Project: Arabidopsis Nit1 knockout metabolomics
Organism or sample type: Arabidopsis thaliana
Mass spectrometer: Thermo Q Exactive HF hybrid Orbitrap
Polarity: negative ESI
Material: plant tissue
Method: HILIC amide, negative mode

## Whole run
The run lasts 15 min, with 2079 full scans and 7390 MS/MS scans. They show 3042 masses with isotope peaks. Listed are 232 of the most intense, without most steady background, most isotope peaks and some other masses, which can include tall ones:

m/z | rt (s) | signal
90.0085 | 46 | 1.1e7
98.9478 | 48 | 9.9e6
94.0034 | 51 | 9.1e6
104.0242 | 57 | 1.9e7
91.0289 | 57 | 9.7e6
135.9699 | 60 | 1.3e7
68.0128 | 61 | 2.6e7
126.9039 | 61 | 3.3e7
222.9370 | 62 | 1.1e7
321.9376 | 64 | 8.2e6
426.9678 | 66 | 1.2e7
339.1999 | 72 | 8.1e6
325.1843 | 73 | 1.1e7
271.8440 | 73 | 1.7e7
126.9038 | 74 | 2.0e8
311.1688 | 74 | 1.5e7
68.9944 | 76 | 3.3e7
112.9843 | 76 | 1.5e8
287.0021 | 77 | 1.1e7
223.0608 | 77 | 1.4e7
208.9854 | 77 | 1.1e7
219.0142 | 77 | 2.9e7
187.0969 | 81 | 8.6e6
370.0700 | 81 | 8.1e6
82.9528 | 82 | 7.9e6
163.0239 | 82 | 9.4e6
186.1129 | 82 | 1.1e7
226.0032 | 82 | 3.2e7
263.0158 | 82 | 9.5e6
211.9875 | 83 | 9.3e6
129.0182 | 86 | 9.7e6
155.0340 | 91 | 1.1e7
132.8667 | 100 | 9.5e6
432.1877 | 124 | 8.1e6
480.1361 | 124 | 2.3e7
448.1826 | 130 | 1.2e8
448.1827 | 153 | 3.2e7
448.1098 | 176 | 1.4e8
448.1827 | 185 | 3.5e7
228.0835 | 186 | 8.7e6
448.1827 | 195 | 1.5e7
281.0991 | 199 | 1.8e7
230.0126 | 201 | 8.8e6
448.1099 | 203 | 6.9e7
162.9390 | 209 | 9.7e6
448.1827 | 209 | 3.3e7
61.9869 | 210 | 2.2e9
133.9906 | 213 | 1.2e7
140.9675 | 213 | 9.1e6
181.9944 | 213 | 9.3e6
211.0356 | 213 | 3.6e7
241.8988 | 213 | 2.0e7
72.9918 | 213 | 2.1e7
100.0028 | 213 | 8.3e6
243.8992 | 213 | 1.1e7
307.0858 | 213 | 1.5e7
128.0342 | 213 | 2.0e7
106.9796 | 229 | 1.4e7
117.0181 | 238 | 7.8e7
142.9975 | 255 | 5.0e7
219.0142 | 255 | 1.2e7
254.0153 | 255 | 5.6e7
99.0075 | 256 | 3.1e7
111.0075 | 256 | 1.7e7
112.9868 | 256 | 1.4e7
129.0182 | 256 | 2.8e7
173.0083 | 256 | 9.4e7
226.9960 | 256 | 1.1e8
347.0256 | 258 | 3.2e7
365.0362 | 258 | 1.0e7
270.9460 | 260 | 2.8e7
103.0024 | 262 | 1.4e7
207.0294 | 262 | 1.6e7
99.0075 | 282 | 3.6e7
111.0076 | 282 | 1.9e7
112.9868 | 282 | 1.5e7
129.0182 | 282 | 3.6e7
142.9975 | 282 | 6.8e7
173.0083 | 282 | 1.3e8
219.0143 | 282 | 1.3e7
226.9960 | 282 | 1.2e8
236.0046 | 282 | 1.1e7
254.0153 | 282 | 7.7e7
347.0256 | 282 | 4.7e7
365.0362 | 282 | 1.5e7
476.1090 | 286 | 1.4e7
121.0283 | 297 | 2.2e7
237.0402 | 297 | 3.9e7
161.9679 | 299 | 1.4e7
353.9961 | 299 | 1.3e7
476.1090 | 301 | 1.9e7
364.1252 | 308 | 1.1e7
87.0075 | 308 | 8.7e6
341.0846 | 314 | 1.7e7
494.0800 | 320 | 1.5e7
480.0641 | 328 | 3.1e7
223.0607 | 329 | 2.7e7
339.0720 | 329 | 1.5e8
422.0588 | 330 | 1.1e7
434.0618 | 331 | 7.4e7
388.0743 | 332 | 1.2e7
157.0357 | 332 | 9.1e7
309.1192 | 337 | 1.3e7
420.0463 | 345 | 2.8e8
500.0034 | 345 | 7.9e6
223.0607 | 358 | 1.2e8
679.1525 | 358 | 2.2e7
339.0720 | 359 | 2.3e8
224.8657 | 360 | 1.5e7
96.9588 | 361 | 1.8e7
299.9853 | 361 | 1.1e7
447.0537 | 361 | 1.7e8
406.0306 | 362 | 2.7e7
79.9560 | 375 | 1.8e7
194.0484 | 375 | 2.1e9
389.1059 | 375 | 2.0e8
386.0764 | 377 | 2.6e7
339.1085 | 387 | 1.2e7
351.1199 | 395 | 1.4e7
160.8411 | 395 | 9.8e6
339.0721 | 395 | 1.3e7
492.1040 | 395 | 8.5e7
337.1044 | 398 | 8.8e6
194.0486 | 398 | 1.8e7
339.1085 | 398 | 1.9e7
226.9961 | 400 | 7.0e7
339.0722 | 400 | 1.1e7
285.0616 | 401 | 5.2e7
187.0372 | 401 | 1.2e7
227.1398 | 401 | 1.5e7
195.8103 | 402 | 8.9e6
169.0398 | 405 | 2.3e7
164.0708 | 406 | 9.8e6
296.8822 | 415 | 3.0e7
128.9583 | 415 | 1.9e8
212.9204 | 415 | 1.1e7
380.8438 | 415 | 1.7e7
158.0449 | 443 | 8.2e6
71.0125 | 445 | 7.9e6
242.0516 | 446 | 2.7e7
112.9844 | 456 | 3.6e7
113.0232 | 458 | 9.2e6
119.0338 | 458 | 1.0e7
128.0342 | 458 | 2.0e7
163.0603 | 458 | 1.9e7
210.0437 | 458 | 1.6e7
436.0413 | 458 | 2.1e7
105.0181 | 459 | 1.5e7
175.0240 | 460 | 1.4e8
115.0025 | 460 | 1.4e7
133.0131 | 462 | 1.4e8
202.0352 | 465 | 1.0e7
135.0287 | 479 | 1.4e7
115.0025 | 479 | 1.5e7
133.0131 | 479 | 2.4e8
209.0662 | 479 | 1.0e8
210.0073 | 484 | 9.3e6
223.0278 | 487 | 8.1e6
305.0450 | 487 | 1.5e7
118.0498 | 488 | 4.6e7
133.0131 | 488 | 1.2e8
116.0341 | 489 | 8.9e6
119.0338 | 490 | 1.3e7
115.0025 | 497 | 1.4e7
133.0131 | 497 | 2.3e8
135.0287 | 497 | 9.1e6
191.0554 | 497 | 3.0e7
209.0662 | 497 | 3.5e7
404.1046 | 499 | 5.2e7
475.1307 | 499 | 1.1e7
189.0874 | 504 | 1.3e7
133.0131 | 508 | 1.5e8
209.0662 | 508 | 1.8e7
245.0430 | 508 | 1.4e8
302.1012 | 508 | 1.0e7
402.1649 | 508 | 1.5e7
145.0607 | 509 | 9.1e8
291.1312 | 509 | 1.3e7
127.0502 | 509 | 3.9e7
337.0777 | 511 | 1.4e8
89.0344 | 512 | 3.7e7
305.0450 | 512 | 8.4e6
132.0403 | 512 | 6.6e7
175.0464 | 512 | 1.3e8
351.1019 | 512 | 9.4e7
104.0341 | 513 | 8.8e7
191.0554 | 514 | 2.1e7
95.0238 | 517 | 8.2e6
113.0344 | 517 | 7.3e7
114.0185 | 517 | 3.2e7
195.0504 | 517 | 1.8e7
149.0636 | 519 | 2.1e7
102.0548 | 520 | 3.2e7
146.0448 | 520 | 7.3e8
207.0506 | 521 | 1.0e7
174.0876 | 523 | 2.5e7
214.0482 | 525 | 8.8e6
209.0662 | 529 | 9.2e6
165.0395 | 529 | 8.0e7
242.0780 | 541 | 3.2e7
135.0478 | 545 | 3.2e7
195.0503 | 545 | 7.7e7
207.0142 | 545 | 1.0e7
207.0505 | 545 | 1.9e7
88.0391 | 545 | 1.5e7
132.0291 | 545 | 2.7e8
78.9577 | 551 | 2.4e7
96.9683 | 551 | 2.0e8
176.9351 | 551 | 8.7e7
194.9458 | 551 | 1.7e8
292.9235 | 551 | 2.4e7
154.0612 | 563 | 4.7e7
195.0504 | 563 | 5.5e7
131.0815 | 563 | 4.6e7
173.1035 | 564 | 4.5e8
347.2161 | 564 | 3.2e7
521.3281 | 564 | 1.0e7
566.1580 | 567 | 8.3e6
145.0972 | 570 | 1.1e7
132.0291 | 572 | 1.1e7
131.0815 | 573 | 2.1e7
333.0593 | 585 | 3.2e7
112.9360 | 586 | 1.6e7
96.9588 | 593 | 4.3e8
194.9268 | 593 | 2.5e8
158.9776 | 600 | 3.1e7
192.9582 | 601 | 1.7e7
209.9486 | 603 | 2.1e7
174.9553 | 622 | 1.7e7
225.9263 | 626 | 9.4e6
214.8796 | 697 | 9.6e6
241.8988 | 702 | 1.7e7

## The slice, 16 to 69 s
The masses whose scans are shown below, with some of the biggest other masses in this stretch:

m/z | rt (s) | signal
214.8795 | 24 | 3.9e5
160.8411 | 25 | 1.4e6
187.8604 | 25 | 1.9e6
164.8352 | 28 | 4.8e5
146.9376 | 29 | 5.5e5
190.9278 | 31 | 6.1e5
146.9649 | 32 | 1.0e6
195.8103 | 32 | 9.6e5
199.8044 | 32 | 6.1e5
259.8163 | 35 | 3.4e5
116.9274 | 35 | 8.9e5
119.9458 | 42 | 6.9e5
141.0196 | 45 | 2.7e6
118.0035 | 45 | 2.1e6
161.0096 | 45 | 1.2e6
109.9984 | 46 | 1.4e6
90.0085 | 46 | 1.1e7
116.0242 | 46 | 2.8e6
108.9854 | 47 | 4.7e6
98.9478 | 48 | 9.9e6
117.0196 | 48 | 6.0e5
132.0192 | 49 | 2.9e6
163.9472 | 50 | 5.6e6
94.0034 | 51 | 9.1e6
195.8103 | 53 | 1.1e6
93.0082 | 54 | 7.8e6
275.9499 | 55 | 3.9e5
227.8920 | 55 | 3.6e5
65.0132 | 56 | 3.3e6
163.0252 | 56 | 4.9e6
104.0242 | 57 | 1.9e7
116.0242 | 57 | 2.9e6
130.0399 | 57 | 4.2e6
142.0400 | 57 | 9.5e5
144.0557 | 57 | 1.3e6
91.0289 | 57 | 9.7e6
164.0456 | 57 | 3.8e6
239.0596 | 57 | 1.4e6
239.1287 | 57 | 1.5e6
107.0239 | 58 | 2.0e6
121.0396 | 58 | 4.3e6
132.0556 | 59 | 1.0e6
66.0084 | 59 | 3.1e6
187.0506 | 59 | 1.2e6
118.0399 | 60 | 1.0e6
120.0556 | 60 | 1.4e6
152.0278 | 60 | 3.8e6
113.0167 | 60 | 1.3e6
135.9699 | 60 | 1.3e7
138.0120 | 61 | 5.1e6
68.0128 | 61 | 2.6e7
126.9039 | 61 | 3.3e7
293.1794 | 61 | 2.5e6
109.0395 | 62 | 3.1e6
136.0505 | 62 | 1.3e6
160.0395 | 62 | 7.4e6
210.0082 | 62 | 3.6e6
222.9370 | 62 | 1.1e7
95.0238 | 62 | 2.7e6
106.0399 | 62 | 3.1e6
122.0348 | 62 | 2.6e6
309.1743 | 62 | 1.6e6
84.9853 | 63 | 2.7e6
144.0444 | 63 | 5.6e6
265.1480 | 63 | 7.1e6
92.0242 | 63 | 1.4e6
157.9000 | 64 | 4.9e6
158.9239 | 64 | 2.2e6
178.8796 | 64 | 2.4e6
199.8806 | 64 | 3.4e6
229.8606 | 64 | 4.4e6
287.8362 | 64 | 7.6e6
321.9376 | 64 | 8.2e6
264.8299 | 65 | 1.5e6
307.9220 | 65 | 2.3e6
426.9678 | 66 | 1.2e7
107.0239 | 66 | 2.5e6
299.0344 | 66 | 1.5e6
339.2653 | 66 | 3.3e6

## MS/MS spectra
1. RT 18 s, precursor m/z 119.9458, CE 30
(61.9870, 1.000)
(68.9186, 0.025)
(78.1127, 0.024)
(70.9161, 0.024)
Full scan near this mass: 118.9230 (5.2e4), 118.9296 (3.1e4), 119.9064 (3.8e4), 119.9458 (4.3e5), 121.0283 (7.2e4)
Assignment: Reads as inorganic or metal-containing ion. Confidence 0.65.

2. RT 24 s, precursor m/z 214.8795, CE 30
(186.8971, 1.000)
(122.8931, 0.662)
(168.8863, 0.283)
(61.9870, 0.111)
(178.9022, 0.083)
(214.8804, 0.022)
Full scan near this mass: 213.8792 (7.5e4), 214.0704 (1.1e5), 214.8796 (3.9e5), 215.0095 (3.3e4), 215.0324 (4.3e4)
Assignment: Reads as inorganic or metal-containing ion. Confidence 0.80.

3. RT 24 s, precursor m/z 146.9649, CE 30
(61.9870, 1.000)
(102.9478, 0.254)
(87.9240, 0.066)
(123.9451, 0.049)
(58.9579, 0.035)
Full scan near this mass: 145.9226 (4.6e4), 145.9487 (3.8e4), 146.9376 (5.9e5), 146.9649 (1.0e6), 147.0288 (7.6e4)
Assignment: Reads as inorganic or metal-containing ion. A better scan would help confirm this. Confidence 0.76.

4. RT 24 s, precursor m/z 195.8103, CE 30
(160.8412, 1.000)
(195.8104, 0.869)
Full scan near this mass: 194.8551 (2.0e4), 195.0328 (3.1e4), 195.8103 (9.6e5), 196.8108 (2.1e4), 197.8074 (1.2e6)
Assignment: Reads as inorganic or metal-containing ion. A better scan would help confirm this. Confidence 0.78.

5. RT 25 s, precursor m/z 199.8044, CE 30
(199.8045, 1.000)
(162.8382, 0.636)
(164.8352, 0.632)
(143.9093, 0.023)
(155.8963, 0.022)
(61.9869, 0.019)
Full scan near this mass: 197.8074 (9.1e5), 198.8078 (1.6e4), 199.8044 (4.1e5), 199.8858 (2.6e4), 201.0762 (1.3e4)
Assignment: Reads as inorganic or metal-containing ion. Confidence 0.80.

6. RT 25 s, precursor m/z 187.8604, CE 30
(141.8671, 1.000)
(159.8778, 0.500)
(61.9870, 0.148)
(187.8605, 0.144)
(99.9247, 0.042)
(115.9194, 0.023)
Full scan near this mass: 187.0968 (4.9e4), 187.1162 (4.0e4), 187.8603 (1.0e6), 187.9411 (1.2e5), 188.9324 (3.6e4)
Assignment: Reads as inorganic or metal-containing ion. Confidence 0.80.

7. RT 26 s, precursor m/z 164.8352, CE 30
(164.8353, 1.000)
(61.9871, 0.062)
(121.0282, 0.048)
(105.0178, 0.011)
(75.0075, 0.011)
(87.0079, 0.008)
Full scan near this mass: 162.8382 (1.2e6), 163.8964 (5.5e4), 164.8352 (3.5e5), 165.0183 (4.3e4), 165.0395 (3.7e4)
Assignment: No annotation.

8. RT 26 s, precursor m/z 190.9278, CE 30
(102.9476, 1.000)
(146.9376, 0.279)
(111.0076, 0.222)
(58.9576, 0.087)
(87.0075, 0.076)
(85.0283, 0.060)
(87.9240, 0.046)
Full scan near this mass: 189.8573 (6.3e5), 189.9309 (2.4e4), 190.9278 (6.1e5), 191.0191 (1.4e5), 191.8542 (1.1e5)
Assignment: Reads as inorganic or metal-containing ion. Confidence 0.80.

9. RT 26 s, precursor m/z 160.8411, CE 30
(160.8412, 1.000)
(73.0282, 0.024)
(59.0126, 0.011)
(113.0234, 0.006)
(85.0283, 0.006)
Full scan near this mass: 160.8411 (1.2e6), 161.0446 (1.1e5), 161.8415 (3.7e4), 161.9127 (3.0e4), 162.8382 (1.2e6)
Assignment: Reads as inorganic or metal-containing ion. A better scan would help confirm this. Confidence 0.74.

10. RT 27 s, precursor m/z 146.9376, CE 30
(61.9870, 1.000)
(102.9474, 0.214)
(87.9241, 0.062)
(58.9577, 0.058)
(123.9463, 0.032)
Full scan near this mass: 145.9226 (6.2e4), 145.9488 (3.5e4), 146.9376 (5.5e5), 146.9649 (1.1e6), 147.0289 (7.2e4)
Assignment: Reads as inorganic or metal-containing ion. A better scan would help confirm this. Confidence 0.78. The spectrum may be mixed.

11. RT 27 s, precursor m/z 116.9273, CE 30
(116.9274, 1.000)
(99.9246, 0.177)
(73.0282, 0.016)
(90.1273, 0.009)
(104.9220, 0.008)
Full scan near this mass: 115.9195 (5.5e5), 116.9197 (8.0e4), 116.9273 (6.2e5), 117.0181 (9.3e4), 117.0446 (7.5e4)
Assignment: Reads as inorganic or metal-containing ion. Confidence 0.65.

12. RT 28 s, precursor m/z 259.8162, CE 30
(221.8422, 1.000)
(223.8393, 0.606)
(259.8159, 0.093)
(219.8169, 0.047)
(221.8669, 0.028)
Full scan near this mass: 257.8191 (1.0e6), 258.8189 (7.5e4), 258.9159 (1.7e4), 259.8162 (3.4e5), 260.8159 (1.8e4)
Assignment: Reads as inorganic or metal-containing ion. A better scan would help confirm this. Confidence 0.78.

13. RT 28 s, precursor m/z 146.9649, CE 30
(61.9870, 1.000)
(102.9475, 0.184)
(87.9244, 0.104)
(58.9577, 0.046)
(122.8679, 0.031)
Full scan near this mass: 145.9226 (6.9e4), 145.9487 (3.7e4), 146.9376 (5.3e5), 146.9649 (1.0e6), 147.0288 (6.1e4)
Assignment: Reads as inorganic or metal-containing ion. A better scan would help confirm this. Confidence 0.75.

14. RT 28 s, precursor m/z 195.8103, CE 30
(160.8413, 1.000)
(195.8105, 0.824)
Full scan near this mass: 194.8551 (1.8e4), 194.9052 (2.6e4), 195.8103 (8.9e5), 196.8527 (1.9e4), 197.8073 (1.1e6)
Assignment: Reads as inorganic or metal-containing ion. Confidence 0.80.

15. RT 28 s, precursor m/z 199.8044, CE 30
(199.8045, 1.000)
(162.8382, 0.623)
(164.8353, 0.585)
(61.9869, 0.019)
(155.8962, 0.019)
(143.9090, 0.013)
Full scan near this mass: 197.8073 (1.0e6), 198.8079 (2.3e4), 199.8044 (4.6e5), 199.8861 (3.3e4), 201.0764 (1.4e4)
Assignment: Reads as inorganic or metal-containing ion. A better scan would help confirm this. Confidence 0.78.

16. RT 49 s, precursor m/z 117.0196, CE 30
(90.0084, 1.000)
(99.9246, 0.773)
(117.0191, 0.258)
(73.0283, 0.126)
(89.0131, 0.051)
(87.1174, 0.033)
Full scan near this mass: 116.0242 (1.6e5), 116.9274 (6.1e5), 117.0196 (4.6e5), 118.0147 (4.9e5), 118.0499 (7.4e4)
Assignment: Composition C4H5O4-; not identified further. The spectrum may be mixed.

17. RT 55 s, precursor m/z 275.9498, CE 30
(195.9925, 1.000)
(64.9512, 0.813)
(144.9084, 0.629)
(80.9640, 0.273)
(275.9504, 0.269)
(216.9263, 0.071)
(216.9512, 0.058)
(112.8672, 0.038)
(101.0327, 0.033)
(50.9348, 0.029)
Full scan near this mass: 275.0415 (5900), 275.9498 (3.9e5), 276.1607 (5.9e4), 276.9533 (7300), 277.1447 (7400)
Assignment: Reads as inorganic or metal-containing ion. Confidence 0.80.

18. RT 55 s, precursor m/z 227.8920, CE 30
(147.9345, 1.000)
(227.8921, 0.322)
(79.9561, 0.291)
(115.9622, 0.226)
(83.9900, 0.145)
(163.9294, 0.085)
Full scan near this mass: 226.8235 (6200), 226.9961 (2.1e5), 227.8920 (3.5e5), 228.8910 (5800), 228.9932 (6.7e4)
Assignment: Reads as inorganic or metal-containing ion. Confidence 0.80.

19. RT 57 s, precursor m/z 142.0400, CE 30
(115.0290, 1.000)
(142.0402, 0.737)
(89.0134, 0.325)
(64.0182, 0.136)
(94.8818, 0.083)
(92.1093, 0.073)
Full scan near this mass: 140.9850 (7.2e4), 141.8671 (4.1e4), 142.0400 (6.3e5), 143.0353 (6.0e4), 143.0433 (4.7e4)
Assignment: C8H4N3-; most likely C8H5N3 as [M-H]-. No structure assigned. Confidence 0.88.
Assigned peaks: m/z 64.0182 C4H2N- (C4H2N2 lost) | m/z 142.0402 C8H4N3- precursor

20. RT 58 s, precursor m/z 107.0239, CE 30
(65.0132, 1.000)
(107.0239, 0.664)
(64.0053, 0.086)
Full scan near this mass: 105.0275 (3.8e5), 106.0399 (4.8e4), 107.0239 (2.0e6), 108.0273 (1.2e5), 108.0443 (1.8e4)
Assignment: Best ion formula, uncertain: C5H3N2O-. Possibly formed in the source. Confidence 0.59.
Assigned peaks: m/z 65.0132 C3HN2- (C2H2O lost) | m/z 107.0239 C5H3N2O- precursor

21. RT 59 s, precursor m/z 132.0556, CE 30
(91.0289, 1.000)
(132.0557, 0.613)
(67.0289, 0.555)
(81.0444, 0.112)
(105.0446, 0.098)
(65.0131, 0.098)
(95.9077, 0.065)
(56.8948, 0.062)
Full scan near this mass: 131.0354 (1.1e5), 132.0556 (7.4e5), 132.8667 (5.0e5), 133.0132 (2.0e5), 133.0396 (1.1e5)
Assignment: C7H6N3-; most likely C7H7N3 as [M-H]-. No structure assigned. A better scan would help confirm this. Confidence 0.84.
Assigned peaks: m/z 65.0131 C3HN2- (C4H5N lost) | m/z 67.0289 C3H3N2- (C4H3N lost) | m/z 91.0289 C5H3N2- (C2H3N lost) | m/z 105.0446 C6H5N2- (HCN lost) | m/z 132.0557 C7H6N3- precursor
Possible structures for C7H7N3 [M-H]- (probability): 4-(1H-imidazol-5-yl)but-3-enenitrile, N#CCC=Cc1cnc[nH]1: 0.04 | 3-(cyanomethyl)pentanedinitrile, N#CCC(CC#N)CC#N: 0.04 | 1-(1H-pyrrol-2-yl)imidazole, c1c[nH]c(-n2ccnc2)c1: 0.03 | other: 0.89

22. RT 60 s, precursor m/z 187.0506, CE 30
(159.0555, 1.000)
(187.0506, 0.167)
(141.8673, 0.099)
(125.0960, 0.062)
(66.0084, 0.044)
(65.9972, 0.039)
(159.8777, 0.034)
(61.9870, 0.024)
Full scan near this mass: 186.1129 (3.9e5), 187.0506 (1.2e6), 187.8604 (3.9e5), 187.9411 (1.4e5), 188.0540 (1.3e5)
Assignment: Best ion formula, uncertain: C10H7N2O2-. Confidence 0.73.
Assigned peaks: m/z 159.0555 C9H7N2O- (CO lost) | m/z 187.0506 C10H7N2O2- precursor

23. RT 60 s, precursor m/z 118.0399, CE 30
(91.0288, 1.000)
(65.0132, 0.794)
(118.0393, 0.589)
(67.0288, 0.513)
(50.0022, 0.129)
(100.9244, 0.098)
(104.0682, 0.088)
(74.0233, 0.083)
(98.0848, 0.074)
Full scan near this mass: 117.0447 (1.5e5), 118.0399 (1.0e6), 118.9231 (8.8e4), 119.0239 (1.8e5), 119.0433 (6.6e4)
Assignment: Ranked ion formulas (unconfirmed): C6H4N3- 0.83. If right, neutral C6H5N3, [M-H]-. Under C6H4N3-: fragment formulas: 91.0288 C5H3N2-, 65.0132 C3HN2-, 50.0022 C3N-. Losses from the precursor: HCN to 91.0288.

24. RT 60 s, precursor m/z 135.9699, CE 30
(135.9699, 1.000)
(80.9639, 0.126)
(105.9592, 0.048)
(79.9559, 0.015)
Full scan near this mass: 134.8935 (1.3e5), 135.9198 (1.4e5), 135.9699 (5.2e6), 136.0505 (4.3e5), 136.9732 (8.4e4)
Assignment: C2H2NO4S-; most likely C2H3NO4S as [M-H]-. No structure assigned. Confidence 0.98.
Assigned peaks: m/z 80.9639 HO3S- (C2HNO lost) | m/z 105.9592 CNO3S- (CH2O lost) | m/z 135.9699 C2H2NO4S- precursor
Possible structures for C2H3NO4S [M-H]- (probability): isocyanatomethanesulfonic acid, O=C=NCS(=O)(=O)O: 0.19 | O=C1COS(=O)(=O)N1 (in silico): 0.05 | other: 0.76

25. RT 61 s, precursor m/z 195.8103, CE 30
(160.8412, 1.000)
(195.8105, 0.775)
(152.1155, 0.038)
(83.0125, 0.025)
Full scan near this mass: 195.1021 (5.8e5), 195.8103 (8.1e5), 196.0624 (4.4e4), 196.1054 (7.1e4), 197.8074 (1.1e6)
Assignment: Reads as inorganic or metal-containing ion. A better scan would help confirm this. Confidence 0.78.

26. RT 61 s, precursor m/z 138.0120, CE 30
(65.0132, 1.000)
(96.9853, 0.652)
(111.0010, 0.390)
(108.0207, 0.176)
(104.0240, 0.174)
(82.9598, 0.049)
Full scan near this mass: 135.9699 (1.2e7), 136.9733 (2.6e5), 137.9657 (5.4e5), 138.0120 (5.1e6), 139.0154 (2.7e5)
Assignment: Ranked ion formulas (unconfirmed): C5H4N3S- 0.72. If right, neutral C5H5N3S, [M-H]-. Under C5H4N3S-: fragment formulas: 111.0010 C4H3N2S-, 96.9853 C3HN2S-, 65.0132 C3HN2-. Losses from the precursor: HCN to 111.0010, H2S to 104.0240.

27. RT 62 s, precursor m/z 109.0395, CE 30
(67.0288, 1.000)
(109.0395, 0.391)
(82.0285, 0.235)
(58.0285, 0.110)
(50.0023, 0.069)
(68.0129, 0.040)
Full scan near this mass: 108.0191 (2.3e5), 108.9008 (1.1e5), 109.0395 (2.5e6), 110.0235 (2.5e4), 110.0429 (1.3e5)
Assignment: C5H5N2O-; most likely C5H6N2O as [M-H]-. No structure assigned. Confidence 0.99.
Assigned peaks: m/z 50.0023 C3N- (C2H5NO lost) | m/z 67.0288 C3H3N2- (C2H2O lost) | m/z 68.0129 C3H2NO- (C2H3N lost) | m/z 82.0285 C4H4NO- (HCN lost) | m/z 109.0395 C5H5N2O- precursor
Possible structures for C5H6N2O [M-H]- (probability): N-[(Z)-2-cyanoethenyl]acetamide, CC(=O)NC=CC#N: 0.31 | N-(1-cyanoethenyl)acetamide, C=C(C#N)NC(C)=O: 0.12 | 1-Acetylimidazole, CC(=O)n1ccnc1: 0.04 | other: 0.53

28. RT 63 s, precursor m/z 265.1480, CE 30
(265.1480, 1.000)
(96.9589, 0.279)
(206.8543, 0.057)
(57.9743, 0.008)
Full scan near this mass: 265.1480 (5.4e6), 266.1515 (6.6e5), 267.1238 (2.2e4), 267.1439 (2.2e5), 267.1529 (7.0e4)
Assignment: C12H25O4S-; most likely C12H26O4S as [M-H]-. No structure assigned. Confidence 0.77.
Assigned peaks: m/z 96.9589 HO4S- (C12H24 lost) | m/z 265.1480 C12H25O4S- precursor

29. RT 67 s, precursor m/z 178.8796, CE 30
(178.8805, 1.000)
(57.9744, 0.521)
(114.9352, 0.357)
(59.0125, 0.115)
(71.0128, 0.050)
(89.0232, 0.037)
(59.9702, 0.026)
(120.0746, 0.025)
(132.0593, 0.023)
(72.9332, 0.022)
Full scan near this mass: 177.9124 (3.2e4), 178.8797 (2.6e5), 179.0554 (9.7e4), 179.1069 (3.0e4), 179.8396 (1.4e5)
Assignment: Reads as inorganic or metal-containing ion. Confidence 0.80.

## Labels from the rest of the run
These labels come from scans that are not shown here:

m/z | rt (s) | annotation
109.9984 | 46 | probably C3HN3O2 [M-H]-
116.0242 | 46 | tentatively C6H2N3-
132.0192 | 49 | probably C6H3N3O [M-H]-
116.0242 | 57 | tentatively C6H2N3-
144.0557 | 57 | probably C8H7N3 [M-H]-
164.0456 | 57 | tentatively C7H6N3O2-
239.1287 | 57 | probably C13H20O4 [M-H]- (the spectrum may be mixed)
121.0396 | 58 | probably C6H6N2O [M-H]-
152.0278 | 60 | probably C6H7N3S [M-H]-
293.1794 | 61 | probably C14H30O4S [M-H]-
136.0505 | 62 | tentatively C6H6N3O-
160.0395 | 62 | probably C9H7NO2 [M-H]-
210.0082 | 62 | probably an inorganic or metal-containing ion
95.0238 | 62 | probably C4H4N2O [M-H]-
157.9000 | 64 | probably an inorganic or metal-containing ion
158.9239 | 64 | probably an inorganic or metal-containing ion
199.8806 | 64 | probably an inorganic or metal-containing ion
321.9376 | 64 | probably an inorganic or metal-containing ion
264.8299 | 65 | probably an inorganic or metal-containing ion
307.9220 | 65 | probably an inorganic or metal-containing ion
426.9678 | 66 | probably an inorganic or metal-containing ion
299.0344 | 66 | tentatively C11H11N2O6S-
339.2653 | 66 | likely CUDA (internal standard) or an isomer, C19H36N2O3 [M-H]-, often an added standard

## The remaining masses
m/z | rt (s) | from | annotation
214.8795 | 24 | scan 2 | probably an inorganic or metal-containing ion
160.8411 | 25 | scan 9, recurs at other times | probably an inorganic or metal-containing ion (perhaps background, or a peak's tail)
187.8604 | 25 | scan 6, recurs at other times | probably an inorganic or metal-containing ion (perhaps background, or a peak's tail)
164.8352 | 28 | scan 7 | unassigned
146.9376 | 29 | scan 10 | probably an inorganic or metal-containing ion
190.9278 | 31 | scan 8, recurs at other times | probably an inorganic or metal-containing ion (perhaps background, or a peak's tail)
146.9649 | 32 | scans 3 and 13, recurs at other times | probably an inorganic or metal-containing ion (perhaps background, or a peak's tail)
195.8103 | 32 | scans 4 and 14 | probably an inorganic or metal-containing ion
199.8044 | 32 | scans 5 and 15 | probably an inorganic or metal-containing ion
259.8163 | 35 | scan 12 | probably an inorganic or metal-containing ion
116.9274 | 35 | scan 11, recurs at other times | probably an inorganic or metal-containing ion (perhaps background, or a peak's tail)
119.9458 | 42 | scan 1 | probably an inorganic or metal-containing ion
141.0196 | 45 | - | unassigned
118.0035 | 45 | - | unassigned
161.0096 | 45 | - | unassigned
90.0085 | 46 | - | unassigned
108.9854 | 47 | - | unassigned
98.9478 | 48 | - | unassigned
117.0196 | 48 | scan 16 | probably C4H5O4- (the spectrum may be mixed)
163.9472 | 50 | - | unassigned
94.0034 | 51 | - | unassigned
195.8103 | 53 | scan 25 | probably an inorganic or metal-containing ion
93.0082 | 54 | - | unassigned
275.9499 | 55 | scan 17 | probably an inorganic or metal-containing ion
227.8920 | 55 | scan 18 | probably an inorganic or metal-containing ion
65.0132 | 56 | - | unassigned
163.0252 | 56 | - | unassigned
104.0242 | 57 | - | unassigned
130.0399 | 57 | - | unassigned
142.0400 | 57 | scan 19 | probably C8H5N3 [M-H]-
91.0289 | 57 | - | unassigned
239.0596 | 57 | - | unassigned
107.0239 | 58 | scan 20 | tentatively C5H3N2O-
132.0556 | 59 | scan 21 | probably C7H7N3 [M-H]-
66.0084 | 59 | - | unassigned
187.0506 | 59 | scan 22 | tentatively C10H7N2O2-
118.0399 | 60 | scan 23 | unassigned
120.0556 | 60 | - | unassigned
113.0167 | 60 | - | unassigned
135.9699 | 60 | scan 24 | probably C2H3NO4S [M-H]-
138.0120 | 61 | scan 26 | unassigned
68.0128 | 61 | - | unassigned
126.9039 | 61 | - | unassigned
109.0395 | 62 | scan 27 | probably C5H6N2O [M-H]-
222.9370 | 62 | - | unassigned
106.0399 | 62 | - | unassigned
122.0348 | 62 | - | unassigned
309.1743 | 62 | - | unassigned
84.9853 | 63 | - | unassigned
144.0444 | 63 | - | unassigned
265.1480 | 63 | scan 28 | probably C12H26O4S [M-H]-
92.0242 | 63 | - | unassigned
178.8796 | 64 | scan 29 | probably an inorganic or metal-containing ion
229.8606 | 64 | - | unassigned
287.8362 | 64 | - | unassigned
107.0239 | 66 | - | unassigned